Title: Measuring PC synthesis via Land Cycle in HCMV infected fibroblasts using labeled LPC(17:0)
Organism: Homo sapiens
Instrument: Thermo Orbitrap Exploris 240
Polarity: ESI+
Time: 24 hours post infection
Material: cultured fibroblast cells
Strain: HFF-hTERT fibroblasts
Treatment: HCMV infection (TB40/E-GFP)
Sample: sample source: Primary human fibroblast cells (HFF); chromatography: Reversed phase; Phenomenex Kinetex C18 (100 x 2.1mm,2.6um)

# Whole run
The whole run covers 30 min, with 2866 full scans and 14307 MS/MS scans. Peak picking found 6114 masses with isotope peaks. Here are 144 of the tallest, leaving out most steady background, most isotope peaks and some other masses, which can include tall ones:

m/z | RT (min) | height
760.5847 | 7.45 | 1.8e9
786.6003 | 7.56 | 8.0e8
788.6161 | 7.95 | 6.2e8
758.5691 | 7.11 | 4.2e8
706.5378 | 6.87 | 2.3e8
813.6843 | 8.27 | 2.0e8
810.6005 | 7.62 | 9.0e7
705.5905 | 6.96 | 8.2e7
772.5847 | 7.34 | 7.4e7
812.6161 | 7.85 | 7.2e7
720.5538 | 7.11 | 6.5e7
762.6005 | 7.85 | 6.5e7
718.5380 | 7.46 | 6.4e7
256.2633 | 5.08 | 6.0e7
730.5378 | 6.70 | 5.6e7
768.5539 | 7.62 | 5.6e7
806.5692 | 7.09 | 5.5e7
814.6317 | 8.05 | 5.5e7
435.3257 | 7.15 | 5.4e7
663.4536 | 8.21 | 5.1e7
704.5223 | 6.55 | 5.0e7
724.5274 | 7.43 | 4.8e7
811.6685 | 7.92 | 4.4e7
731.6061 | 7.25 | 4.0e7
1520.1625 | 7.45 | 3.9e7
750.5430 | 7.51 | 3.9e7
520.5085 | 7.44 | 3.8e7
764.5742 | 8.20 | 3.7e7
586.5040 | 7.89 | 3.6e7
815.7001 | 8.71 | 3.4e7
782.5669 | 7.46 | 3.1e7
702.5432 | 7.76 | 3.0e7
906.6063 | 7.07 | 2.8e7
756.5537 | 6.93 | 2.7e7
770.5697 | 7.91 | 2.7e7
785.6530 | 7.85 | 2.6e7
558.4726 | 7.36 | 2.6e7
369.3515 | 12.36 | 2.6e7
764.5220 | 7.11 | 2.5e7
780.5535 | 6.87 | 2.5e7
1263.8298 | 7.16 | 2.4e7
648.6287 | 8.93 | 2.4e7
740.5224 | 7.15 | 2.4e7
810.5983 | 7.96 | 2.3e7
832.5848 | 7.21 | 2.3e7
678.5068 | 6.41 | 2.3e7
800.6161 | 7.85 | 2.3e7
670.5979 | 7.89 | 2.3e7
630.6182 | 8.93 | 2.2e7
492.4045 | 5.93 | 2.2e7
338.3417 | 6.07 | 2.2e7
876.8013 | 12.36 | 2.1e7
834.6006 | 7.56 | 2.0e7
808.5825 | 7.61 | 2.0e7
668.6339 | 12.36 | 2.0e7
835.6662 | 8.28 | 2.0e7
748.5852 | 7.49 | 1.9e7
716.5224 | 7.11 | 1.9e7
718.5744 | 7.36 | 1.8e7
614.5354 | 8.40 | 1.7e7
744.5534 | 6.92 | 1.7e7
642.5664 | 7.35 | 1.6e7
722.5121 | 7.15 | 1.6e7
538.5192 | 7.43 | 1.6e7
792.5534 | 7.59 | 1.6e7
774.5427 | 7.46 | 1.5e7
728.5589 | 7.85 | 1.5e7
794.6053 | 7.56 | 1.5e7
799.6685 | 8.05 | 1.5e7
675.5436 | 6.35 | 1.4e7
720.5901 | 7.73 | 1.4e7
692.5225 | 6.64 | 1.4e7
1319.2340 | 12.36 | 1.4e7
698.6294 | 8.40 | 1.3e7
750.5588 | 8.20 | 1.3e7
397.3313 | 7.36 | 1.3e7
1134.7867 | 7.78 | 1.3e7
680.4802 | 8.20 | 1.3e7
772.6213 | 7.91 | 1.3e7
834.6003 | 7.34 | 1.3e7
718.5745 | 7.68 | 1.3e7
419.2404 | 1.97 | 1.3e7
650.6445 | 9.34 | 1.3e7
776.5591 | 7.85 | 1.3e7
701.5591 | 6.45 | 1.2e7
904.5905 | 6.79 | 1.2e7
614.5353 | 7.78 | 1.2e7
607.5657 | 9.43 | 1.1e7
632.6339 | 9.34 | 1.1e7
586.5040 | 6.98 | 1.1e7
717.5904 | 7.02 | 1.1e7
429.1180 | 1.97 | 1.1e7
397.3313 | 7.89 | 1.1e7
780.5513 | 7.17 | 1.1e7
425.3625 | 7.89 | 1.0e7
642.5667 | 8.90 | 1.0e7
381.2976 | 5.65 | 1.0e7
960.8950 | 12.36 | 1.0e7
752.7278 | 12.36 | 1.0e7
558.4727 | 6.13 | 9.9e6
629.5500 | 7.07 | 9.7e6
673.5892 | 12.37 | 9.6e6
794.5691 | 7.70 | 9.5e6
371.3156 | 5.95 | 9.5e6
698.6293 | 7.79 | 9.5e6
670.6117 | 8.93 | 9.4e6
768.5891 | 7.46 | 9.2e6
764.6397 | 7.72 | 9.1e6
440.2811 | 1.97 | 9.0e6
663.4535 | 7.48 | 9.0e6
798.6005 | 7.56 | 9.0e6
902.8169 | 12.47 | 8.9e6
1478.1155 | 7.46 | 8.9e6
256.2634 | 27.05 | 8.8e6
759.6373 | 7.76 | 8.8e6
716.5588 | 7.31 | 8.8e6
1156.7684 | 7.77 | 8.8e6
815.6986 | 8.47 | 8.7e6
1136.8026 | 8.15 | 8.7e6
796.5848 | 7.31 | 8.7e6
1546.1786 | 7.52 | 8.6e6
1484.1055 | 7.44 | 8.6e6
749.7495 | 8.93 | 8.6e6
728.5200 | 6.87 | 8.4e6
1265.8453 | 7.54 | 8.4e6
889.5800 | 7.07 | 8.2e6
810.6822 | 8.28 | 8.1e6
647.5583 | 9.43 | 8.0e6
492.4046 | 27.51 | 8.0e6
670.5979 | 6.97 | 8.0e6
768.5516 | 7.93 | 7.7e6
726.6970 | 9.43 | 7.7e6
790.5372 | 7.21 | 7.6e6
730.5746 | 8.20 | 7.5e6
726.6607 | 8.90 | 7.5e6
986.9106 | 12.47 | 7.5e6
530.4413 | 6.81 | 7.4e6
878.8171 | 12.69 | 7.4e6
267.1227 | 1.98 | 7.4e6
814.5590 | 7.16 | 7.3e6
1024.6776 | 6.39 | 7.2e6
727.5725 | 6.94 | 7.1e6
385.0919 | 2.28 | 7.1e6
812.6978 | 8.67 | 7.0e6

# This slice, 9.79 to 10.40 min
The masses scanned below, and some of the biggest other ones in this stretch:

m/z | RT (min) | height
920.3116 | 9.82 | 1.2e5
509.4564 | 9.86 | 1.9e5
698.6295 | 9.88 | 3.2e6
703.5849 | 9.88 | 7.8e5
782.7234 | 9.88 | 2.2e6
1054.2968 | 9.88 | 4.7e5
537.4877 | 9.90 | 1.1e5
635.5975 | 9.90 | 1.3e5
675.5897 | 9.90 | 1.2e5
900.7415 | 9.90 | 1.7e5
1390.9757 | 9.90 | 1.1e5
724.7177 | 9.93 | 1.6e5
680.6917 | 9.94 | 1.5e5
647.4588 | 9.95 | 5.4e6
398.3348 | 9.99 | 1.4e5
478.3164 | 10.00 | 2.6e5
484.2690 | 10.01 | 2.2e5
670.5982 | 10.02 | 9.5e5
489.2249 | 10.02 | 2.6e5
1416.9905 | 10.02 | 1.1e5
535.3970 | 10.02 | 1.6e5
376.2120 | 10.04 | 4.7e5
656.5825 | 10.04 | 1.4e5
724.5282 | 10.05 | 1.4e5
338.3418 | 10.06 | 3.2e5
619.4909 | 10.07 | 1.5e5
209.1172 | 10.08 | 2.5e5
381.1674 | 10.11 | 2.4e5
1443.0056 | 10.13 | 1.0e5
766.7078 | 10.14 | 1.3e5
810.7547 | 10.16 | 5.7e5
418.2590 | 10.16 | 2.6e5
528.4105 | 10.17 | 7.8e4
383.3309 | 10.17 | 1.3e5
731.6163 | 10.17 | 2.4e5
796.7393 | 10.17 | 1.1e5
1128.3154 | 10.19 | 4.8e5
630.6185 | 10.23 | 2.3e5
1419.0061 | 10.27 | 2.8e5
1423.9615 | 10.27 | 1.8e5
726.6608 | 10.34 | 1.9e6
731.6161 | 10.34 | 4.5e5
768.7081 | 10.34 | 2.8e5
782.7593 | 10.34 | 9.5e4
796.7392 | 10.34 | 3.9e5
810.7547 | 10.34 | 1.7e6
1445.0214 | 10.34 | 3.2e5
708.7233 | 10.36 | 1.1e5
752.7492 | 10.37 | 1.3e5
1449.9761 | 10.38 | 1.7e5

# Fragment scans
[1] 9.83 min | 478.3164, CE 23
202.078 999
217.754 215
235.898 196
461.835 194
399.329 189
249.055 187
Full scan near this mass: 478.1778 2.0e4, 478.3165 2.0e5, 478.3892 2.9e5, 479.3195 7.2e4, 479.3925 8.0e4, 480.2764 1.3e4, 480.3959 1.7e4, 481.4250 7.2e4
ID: Ion formula probably C27H44NO6+. A better scan would help confirm this. Estimated probability 0.72. The spectrum may be mixed.

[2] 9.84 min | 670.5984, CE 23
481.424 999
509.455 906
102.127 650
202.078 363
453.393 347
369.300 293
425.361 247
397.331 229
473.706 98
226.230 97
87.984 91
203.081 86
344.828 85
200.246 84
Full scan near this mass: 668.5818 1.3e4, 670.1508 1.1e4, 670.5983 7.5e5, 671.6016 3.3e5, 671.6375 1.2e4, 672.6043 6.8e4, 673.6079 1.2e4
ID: The ion is C40H80NO6+. Estimated probability 0.97.
Fragment ions:
- 369.300: C22H41O4+
- 397.331: C24H45O4+
- 453.393: C28H53O4+
- 481.424: C30H57O4+
- 509.455: C32H61O4+

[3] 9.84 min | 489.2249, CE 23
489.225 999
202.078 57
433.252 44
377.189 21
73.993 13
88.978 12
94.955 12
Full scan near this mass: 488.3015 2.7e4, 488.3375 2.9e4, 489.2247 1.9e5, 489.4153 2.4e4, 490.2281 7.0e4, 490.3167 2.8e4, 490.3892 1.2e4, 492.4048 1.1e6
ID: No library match. No confident formula.

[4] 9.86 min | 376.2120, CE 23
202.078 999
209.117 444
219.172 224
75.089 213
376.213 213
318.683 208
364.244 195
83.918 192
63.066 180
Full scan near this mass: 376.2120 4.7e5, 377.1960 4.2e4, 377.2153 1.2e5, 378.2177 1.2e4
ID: [M+NH4]+ of C21H26O5; a weak lead is Bisphenol A (2,3-dihydroxypropyl) glycidyl ether, CC(C)(c1ccc(OCC(O)CO)cc1)c1ccc(OCC2CO2)cc1 or something close to it. A better scan would help confirm this. Estimated probability 0.68.
Fragment ions:
- 209.117: C12H17O3+
- 376.213: precursor
Candidates for C21H26O5 [M+NH4]+, with the chance of each:
- Bisphenol A (2,3-dihydroxypropyl) glycidyl ether, CC(C)(c1ccc(OCC(O)CO)cc1)c1ccc(OCC2CO2)cc1: 0.31
- something else: 0.69

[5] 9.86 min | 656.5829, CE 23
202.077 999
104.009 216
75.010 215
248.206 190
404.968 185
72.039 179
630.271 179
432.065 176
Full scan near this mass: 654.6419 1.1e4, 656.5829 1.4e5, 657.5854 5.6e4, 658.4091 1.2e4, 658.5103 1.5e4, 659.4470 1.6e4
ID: Ion formula probably C39H78NO6+.

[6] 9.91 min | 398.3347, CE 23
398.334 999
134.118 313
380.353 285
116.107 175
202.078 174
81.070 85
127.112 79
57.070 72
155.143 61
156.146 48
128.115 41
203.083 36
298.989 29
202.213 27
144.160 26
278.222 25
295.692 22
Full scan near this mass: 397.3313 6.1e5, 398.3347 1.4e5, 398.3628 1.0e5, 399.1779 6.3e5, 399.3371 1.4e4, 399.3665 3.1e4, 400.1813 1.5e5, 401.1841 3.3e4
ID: The ion is C24H45O4+. What was isolated is the M+1 isotope of that ion.

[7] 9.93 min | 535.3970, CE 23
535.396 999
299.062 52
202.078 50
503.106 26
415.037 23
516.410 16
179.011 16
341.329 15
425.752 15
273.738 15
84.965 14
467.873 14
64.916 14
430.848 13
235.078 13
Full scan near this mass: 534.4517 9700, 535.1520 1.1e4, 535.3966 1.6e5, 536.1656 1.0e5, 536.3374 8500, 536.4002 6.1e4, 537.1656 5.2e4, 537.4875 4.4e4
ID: Ion formula probably C30H56NaO6+. A better scan would help confirm this.

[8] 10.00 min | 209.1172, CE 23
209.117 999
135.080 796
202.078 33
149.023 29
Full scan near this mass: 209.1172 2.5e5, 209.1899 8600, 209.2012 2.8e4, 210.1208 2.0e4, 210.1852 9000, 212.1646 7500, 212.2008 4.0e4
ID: Ion C12H17O3+, likely [M+H]+ of C12H16O3; structure open. Estimated probability 0.80.
Fragment ions:
- 135.080: C9H11O+ (loss of C3H6O2)
- 209.117: precursor

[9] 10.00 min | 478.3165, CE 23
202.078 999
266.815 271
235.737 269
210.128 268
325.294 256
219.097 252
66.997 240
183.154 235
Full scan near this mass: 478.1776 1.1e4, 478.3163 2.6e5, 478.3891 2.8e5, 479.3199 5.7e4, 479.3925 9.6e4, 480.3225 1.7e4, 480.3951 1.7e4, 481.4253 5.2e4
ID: Ion formula probably C27H44NO6+. A better scan would help confirm this. The spectrum may be mixed.

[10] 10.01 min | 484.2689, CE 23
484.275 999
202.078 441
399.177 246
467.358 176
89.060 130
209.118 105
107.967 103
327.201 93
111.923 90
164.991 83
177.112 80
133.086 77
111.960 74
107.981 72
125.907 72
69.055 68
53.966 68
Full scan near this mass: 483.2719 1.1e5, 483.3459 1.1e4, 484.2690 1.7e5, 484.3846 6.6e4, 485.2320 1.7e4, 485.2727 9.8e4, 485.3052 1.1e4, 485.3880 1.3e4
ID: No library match. No confident formula.

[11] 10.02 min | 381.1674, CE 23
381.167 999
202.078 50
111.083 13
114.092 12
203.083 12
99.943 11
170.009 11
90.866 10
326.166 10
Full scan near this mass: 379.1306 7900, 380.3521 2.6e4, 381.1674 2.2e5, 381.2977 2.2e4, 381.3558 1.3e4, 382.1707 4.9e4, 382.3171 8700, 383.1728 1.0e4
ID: Ion formula probably C21H26NaO5+. This ion alone may not settle the call.

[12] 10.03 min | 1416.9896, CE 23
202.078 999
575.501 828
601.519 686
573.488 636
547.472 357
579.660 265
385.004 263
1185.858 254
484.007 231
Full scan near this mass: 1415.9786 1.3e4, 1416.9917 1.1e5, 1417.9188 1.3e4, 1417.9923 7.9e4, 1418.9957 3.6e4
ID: Ion formula probably C77H144NO17P2+. Some main peaks are unassigned, so the spectrum may be mixed.

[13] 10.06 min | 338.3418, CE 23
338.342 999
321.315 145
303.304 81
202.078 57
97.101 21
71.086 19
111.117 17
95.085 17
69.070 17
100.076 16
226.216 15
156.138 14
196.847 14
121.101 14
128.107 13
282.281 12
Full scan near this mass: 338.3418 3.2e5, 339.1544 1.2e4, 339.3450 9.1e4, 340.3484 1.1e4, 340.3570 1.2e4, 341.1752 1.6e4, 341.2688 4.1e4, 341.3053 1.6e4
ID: A weak lead: FA 22:1 amide, C22H43NO, [M+H]+. Estimated probability 0.52.
Fragment ions:
- 69.070: C5H9+
- 71.086: C5H11+
- 95.085: C7H11+
- 97.101: C7H13+
- 100.076: C5H10NO+
- 111.117: C8H15+
- 121.101: C9H13+
- 128.107: C7H14NO+
- 156.138: C9H18NO+
- 226.216: C14H28NO+
- 303.304: C22H39+ (loss of H2O + NH3)
- 321.315: C22H41O+ (loss of NH3)
- 338.342: precursor

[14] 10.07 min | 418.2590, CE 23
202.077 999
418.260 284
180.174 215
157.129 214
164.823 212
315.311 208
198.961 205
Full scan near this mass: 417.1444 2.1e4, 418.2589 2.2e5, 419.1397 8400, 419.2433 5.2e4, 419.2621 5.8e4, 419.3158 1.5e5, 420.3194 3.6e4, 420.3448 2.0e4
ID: [M+H]+ of C24H35NO5; a weak lead is Decoquinate, CCCCCCCCCCOc1cc2c(O)c(C(=O)OCC)cnc2cc1OCC or something close to it. Estimated probability 0.53.
Fragment ions:
- 180.174: C12H22N+
- 418.260: precursor

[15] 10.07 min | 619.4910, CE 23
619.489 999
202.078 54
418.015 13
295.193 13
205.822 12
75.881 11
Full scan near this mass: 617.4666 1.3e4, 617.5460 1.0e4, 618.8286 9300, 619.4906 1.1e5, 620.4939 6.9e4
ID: Ion formula probably C36H68NaO6+. A better scan would help confirm this.

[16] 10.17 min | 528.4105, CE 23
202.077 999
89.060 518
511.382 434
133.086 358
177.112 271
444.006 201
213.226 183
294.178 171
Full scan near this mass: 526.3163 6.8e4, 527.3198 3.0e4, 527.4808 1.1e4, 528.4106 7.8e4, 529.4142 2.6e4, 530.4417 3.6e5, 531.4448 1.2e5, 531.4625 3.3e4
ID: Ion C26H58NO9+, likely [M+NH4]+ of C26H54O9; structure open. Estimated probability 0.95.
Fragment ions:
- 89.060: C4H9O2+
- 133.086: C6H13O3+
- 177.112: C8H17O4+
- 511.382: C26H55O9+ (loss of NH3)
Candidates for C26H54O9 [M+NH4]+, with the chance of each:
- CCCCCCCCCCOCCOCCOCCOCCOCCOCCOCCOCCO: 0.49
- CC(C)CCCCCCCOCCOCCOCCOCCOCCOCCOCCOCCO: 0.04
- something else: 0.47

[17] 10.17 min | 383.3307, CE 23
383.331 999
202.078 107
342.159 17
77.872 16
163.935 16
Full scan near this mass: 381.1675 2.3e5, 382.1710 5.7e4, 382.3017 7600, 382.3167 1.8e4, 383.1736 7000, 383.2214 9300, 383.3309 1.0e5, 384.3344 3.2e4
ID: Ion formula probably C27H43O+.

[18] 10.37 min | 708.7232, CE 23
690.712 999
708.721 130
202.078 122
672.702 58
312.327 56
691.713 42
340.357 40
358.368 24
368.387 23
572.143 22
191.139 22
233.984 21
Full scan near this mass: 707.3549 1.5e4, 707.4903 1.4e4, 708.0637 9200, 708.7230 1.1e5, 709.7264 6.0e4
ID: Ion C46H94NO3+, likely [M+H]+ of C46H93NO3; structure open. Estimated probability 0.95. Class: Sphingolipids.
Fragment ions:
- 312.327: C20H42NO+
- 340.357: C22H46NO+
- 672.702: C46H90NO+ (loss of 2 H2O)
- 690.712: C46H92NO2+ (loss of H2O)
- 708.721: precursor

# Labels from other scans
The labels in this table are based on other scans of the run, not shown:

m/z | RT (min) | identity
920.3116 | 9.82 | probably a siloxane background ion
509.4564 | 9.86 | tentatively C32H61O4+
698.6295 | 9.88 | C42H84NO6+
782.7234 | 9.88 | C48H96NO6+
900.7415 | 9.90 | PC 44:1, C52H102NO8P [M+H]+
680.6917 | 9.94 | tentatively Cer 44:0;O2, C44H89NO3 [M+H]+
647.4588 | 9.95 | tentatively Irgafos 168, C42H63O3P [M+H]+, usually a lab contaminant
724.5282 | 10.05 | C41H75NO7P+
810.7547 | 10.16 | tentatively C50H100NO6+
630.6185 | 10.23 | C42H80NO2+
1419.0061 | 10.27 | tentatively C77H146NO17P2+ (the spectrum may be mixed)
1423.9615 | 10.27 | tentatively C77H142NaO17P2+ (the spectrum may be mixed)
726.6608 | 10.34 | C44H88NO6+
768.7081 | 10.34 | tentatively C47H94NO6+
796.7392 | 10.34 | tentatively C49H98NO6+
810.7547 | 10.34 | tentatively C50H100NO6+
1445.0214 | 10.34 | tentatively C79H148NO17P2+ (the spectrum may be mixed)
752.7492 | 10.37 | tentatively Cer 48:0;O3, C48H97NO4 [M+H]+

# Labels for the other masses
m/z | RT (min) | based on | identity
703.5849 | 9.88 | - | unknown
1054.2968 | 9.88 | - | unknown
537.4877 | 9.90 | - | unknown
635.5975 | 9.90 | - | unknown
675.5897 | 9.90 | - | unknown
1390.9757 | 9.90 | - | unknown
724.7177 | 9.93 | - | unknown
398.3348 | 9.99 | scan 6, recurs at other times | perhaps an isotope peak of C24H45O4+ (perhaps background, or a peak's tail)
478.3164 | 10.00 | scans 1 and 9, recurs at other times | tentatively C27H44NO6+ (the spectrum may be mixed) (perhaps background, or a peak's tail)
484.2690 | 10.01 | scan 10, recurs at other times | unknown (perhaps background, or a peak's tail)
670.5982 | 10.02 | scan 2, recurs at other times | C40H80NO6+ (perhaps background, or a peak's tail)
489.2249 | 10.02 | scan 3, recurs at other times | unknown (perhaps background, or a peak's tail)
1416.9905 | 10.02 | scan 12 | tentatively C77H144NO17P2+ (the spectrum may be mixed)
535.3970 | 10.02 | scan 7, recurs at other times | tentatively C30H56NaO6+ (perhaps background, or a peak's tail)
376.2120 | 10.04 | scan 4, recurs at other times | tentatively Bisphenol A (2,3-dihydroxypropyl) glycidyl ether or an isomer, C21H26O5 [M+NH4]+, usually a lab contaminant (perhaps background, or a peak's tail)
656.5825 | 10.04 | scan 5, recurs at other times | tentatively C39H78NO6+ (perhaps background, or a peak's tail)
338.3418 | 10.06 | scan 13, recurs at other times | tentatively FA 22:1 amide, C22H43NO [M+H]+, usually a lab contaminant (perhaps background, or a peak's tail)
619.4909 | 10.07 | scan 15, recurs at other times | tentatively C36H68NaO6+ (perhaps background, or a peak's tail)
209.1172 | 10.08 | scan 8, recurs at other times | probably C12H16O3 [M+H]+ (perhaps background, or a peak's tail)
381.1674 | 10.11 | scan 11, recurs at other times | tentatively C21H26NaO5+ (perhaps background, or a peak's tail)
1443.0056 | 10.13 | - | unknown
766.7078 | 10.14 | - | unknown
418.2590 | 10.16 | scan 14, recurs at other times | tentatively Decoquinate or an isomer, C24H35NO5 [M+H]+ (perhaps background, or a peak's tail)
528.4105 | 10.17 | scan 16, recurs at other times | probably C26H54O9 [M+NH4]+ (perhaps background, or a peak's tail)
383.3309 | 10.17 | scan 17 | tentatively C27H43O+
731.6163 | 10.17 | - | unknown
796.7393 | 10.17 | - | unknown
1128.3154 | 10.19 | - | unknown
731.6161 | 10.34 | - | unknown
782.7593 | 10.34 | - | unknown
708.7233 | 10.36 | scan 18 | probably C46H93NO3 [M+H]+
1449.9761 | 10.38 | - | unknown